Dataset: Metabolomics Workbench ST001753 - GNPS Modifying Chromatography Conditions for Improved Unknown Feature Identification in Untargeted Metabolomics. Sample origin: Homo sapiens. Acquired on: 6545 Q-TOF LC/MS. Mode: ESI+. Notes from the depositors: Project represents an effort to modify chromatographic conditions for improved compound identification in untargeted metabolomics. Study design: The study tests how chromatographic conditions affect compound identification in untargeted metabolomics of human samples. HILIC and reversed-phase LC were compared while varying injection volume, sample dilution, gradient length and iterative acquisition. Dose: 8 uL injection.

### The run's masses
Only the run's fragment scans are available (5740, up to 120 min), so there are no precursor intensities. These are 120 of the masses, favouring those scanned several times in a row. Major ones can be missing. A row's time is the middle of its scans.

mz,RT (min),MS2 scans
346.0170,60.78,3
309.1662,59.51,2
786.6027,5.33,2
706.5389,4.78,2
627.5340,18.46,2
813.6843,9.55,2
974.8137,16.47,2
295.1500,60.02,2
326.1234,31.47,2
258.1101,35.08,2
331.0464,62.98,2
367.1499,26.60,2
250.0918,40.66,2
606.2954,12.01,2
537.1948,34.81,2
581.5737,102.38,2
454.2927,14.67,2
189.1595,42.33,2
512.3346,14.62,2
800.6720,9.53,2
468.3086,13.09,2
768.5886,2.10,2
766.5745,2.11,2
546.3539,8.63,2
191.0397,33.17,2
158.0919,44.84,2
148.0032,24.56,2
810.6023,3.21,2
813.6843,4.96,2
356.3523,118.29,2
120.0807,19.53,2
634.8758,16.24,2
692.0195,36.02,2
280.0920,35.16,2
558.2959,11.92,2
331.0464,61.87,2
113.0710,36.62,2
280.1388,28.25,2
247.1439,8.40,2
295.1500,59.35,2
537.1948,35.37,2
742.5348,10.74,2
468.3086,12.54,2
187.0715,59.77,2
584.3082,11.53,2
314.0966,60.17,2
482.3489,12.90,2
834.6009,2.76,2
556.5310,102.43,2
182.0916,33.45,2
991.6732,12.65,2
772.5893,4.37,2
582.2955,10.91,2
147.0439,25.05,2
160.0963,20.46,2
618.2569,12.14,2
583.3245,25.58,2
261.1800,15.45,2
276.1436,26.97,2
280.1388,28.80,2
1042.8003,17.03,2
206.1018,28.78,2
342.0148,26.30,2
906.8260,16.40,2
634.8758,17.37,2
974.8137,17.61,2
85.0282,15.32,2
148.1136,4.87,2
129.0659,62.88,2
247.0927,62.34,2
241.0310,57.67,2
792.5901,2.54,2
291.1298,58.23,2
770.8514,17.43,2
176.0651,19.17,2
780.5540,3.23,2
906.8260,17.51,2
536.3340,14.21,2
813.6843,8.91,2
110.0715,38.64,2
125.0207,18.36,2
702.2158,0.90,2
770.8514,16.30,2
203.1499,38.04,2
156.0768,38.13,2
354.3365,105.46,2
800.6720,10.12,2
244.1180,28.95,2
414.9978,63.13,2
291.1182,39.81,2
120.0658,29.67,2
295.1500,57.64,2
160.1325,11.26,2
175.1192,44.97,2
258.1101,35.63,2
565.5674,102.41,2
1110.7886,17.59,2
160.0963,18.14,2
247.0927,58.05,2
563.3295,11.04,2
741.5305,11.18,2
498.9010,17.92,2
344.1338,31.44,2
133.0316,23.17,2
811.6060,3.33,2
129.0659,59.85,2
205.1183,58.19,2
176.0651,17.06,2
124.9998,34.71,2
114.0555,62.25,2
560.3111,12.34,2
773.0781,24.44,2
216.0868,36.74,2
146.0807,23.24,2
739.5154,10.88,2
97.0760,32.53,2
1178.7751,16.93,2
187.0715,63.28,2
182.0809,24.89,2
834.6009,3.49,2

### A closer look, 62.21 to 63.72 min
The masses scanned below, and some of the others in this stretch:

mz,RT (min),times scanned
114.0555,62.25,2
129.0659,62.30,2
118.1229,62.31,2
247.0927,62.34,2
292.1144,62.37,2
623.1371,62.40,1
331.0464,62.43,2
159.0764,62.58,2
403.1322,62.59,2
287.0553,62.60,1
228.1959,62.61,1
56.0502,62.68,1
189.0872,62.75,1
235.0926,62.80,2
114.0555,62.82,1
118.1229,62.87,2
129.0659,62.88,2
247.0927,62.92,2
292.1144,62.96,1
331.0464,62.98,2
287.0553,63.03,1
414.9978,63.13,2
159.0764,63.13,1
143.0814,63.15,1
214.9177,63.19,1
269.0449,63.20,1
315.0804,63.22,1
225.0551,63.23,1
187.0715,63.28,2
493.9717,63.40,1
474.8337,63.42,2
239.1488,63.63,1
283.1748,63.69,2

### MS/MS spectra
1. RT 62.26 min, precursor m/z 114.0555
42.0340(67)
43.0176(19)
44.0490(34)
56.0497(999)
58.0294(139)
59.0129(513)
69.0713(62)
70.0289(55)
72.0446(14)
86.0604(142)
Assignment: C5H8NO2+; most likely C5H7NO2 as [M+H]+. No structure assigned.
Assigned peaks:
  86.0604 C4H8NO+
  70.0289 C3H4NO+
  59.0129 C2H3O2+
  58.0294 C2H4NO+
  56.0497 C3H6N+
  42.0340 C2H4N+
Candidates for C5H7NO2 [M+H]+, with the chance of each:
  N-Methylsuccinimide, CN1C(=O)CCC1=O, p=18%
  2-ethylidene-1,3-oxazolidin-4-one, CC=C1NC(=O)CO1, p=3%
  other, p=79%

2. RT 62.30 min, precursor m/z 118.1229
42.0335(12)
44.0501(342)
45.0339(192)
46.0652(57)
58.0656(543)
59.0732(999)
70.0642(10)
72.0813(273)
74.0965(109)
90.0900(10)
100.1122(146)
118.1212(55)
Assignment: Likely N,N-Diethylethanolamine, CCN(CC)CCO (C6H15NO, [M+H]+).
Assigned peaks:
  118.1212 C6H16NO+ (precursor)
  100.1122 C6H14N+
  74.0965 C4H12N+
  72.0813 C4H10N+
  58.0656 C3H8N+
  46.0652 C2H8N+
  45.0339 C2H5O+
  44.0501 C2H6N+
Candidates for C6H15NO [M+H]+, with the chance of each:
  N,N-Diethylethanolamine, CCN(CC)CCO, p=80%
  other, p=20%

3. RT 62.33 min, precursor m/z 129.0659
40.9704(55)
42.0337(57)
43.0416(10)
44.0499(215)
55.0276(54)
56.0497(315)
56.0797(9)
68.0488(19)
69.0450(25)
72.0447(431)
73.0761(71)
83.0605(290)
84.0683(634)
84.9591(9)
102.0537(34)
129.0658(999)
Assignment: C5H9N2O2+; most likely C5H8N2O2 as [M+H]+. No structure assigned.
Assigned peaks:
  129.0658 C5H9N2O2+ (precursor)
  83.0605 C4H7N2+
  73.0761 C3H9N2+
  72.0447 C3H6NO+
  69.0450 C3H5N2+
  56.0497 C3H6N+
  44.0499 C2H6N+
  42.0337 C2H4N+
Candidates for C5H8N2O2 [M+H]+, with the chance of each:
  2-(4,5-dihydroimidazol-1-yl)acetic acid, O=C(O)CN1C=NCC1 (in silico), p=13%
  1,2,3,6-tetrahydropyrazine-5-carboxylic acid, O=C(O)C1=NCCNC1, p=5%
  3-methyl-4,5-dihydroimidazole-4-carboxylic acid, CN1C=NCC1C(=O)O, p=4%
  1-methyl-4,5-dihydroimidazole-4-carboxylic acid, CN1C=NC(C(=O)O)C1, p=4%
  other, p=74%

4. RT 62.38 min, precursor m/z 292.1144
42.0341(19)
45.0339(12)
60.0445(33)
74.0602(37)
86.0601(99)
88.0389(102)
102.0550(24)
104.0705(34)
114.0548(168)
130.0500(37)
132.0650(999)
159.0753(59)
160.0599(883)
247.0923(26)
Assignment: Tentatively NC(=O)CN(CCN(CC(=O)O)CC(=O)O)CC(=O)O (C10H17N3O7, [M+H]+). Likely class: Carboxylic acids and derivatives.
Assigned peaks:
  160.0599 C6H10NO4+
  159.0753 C6H11N2O3+
  132.0650 C5H10NO3+
  114.0548 C5H8NO2+
  88.0389 C3H6NO2+
  86.0601 C4H8NO+
Candidates for C10H17N3O7 [M+H]+, with the chance of each:
  NC(=O)CN(CCN(CC(=O)O)CC(=O)O)CC(=O)O, p=69%
  other, p=31%

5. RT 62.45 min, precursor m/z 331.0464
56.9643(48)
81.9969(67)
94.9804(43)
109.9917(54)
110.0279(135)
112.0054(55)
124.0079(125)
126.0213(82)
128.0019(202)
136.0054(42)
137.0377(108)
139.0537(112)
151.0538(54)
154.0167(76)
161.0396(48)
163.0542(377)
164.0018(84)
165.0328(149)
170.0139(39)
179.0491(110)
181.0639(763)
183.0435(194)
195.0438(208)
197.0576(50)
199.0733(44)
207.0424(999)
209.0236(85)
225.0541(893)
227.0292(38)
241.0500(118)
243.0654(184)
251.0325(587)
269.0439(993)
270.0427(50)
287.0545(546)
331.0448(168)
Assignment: Likely calcium adduct ion: CaC10H15N2O8+.

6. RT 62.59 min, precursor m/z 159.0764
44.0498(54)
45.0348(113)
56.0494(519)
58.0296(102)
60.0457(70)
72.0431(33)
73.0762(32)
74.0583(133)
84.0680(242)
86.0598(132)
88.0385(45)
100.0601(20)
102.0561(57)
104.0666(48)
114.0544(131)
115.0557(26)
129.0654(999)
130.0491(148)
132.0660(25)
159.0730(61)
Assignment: C6H11N2O3+; most likely C6H10N2O3 as [M+H]+. No structure assigned.
Assigned peaks:
  130.0491 C5H8NO3+
  129.0654 C5H9N2O2+
  114.0544 C5H8NO2+
  88.0385 C3H6NO2+
  86.0598 C4H8NO+
  58.0296 C2H4NO+
  56.0494 C3H6N+
  44.0498 C2H6N+

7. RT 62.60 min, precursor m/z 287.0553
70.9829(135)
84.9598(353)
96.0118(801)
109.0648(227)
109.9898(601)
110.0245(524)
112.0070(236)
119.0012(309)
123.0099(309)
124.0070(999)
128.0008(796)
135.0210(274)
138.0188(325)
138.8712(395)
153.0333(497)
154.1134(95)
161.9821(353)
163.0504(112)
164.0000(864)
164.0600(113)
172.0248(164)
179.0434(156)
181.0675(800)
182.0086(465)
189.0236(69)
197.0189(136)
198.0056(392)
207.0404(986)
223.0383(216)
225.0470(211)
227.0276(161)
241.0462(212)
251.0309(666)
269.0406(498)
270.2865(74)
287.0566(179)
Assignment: Ion formula probably C15H11O6+. A better scan would help confirm this. Much of the strong signal is not assigned to this ion.

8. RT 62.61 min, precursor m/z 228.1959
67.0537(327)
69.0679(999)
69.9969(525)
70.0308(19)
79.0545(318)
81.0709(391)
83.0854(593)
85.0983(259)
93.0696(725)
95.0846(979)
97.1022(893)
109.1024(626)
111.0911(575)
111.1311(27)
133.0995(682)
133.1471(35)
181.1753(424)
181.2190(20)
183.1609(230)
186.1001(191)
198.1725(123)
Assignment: The ion is C13H26NO2+.

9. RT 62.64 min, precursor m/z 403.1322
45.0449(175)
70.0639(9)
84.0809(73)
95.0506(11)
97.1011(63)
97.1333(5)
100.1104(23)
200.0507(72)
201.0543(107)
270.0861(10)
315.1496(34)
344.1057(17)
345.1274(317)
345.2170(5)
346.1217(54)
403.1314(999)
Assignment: Likely EGTA, O=C(O)CN(CCOCCOCCN(CC(=O)O)CC(=O)O)CC(=O)O (C14H24N2O10, [M+Na]+).
Assigned peaks:
  403.1314 C14H24N2NaO10+ (precursor)
  201.0543 C12H9O3+
  97.1011 C7H13+
  84.0809 C5H10N+
Candidates for C14H24N2O10 [M+Na]+, with the chance of each:
  EGTA, O=C(O)CN(CCOCCOCCN(CC(=O)O)CC(=O)O)CC(=O)O, p=71%
  O=C(O)CN(CCCCOOCCN(CC(=O)O)CC(=O)O)CC(=O)O, p=6%
  other, p=23%

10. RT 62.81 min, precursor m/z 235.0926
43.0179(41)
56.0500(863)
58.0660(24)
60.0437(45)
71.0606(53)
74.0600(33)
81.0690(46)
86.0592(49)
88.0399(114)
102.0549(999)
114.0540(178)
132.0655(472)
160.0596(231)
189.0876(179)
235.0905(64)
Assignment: Tentatively Ethylenediaminetriacetic acid, O=C(O)CNCCN(CC(=O)O)CC(=O)O (C8H14N2O6, [M+H]+). Likely class: Carboxylic acids and derivatives.
Assigned peaks:
  235.0905 C8H15N2O6+ (precursor)
  189.0876 C7H13N2O4+
  160.0596 C6H10NO4+
  132.0655 C5H10NO3+
  114.0540 C5H8NO2+
  102.0549 C4H8NO2+
  88.0399 C3H6NO2+
  86.0592 C4H8NO+
  81.0690 C6H9+
  71.0606 C3H7N2+
  60.0437 C2H6NO+
  56.0500 C3H6N+
  43.0179 C2H3O+
Candidates for C8H14N2O6 [M+H]+, with the chance of each:
  Ethylenediaminetriacetic acid, O=C(O)CNCCN(CC(=O)O)CC(=O)O, p=70%
  other, p=30%

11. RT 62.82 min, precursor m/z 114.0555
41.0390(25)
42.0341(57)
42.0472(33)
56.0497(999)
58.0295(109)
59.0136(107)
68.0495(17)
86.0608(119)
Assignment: C5H8NO2+; most likely C5H7NO2 as [M+H]+. No structure assigned.
Assigned peaks:
  86.0608 C4H8NO+
  59.0136 C2H3O2+
  58.0295 C2H4NO+
  56.0497 C3H6N+
  42.0341 C2H4N+
Candidates for C5H7NO2 [M+H]+, with the chance of each:
  N-Methylsuccinimide, CN1C(=O)CCC1=O, p=18%
  2-ethylidene-1,3-oxazolidin-4-one, CC=C1NC(=O)CO1, p=3%
  other, p=79%

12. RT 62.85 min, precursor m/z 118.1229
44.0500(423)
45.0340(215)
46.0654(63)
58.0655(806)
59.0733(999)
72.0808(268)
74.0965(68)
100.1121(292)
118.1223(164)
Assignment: Likely N,N-Diethylethanolamine, CCN(CC)CCO (C6H15NO, [M+H]+).
Assigned peaks:
  118.1223 C6H16NO+ (precursor)
  100.1121 C6H14N+
  74.0965 C4H12N+
  72.0808 C4H10N+
  58.0655 C3H8N+
  46.0654 C2H8N+
  45.0340 C2H5O+
  44.0500 C2H6N+
Candidates for C6H15NO [M+H]+, with the chance of each:
  N,N-Diethylethanolamine, CCN(CC)CCO, p=80%
  other, p=20%

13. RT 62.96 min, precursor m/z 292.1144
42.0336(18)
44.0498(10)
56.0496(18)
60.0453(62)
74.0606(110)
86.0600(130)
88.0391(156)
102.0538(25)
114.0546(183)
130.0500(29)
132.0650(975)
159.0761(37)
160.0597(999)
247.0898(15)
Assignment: Tentatively NC(=O)CN(CCN(CC(=O)O)CC(=O)O)CC(=O)O (C10H17N3O7, [M+H]+).
Assigned peaks:
  160.0597 C6H10NO4+
  132.0650 C5H10NO3+
  114.0546 C5H8NO2+
  88.0391 C3H6NO2+
  86.0600 C4H8NO+
  74.0606 C3H8NO+
  60.0453 C2H6NO+
Candidates for C10H17N3O7 [M+H]+, with the chance of each:
  NC(=O)CN(CCN(CC(=O)O)CC(=O)O)CC(=O)O, p=69%
  other, p=31%

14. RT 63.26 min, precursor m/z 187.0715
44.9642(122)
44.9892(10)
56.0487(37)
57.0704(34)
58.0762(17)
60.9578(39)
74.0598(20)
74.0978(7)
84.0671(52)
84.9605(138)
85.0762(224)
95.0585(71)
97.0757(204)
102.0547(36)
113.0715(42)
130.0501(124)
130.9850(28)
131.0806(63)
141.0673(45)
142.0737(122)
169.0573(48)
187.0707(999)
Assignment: Ion formula probably C7H11N2O4+.
Assigned peaks:
  187.0707 C7H11N2O4+ (precursor)
  131.0806 C5H11N2O2+
  130.0501 C5H8NO3+
  113.0715 C5H9N2O+
  102.0547 C4H8NO2+
  97.0757 C5H9N2+
  85.0762 C4H9N2+
  74.0598 C3H8NO+
  57.0704 C4H9+
  56.0487 C3H6N+

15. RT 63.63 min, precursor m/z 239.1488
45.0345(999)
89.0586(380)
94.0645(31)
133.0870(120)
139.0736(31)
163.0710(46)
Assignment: The ion is C10H23O6+. A better scan would help confirm this.

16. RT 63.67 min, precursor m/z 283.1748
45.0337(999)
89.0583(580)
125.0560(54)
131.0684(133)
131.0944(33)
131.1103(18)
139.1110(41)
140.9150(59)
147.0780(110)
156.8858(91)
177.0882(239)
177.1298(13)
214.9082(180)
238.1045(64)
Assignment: The ion is C12H27O7+. A better scan would help confirm this.

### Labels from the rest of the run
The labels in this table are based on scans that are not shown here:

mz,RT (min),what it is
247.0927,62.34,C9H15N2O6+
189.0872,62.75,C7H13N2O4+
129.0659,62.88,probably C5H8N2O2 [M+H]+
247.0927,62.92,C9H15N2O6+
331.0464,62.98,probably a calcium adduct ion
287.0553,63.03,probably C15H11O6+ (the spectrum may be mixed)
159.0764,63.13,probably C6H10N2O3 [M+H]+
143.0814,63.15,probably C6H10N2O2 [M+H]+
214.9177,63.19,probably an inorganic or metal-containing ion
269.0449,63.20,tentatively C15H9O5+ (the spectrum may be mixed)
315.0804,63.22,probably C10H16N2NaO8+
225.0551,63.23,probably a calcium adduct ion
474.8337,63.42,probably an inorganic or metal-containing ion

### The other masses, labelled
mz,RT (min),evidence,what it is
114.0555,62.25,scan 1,probably C5H7NO2 [M+H]+
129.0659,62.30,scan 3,probably C5H8N2O2 [M+H]+
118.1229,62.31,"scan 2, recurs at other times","likely N,N-Diethylethanolamine, C6H15NO [M+H]+, usually a lab contaminant (perhaps background, or a peak's tail)"
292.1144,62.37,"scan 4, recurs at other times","tentatively NC(=O)CN(CCN(CC(=O)O)CC(=O)O)CC(=O)O, C10H17N3O7 [M+H]+, usually a lab contaminant (perhaps background, or a peak's tail)"
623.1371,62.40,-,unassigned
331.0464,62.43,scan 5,probably a calcium adduct ion
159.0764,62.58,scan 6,probably C6H10N2O3 [M+H]+
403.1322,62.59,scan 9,"likely EGTA, C14H24N2O10 [M+Na]+, usually a lab contaminant"
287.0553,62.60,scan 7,tentatively C15H11O6+ (the spectrum may be mixed)
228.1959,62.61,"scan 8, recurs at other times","probably C13H26NO2+ (perhaps background, or a peak's tail)"
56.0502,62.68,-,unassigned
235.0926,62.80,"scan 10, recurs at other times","tentatively Ethylenediaminetriacetic acid, C8H14N2O6 [M+H]+ (perhaps background, or a peak's tail)"
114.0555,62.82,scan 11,probably C5H7NO2 [M+H]+
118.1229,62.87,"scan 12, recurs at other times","likely N,N-Diethylethanolamine, C6H15NO [M+H]+, usually a lab contaminant (perhaps background, or a peak's tail)"
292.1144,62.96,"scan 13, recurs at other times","tentatively NC(=O)CN(CCN(CC(=O)O)CC(=O)O)CC(=O)O, C10H17N3O7 [M+H]+, usually a lab contaminant (perhaps background, or a peak's tail)"
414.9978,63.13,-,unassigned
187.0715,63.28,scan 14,tentatively C7H11N2O4+
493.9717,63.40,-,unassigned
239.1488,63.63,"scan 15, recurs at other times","probably C10H23O6+ (perhaps background, or a peak's tail)"
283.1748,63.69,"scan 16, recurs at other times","probably C12H27O7+ (perhaps background, or a peak's tail)"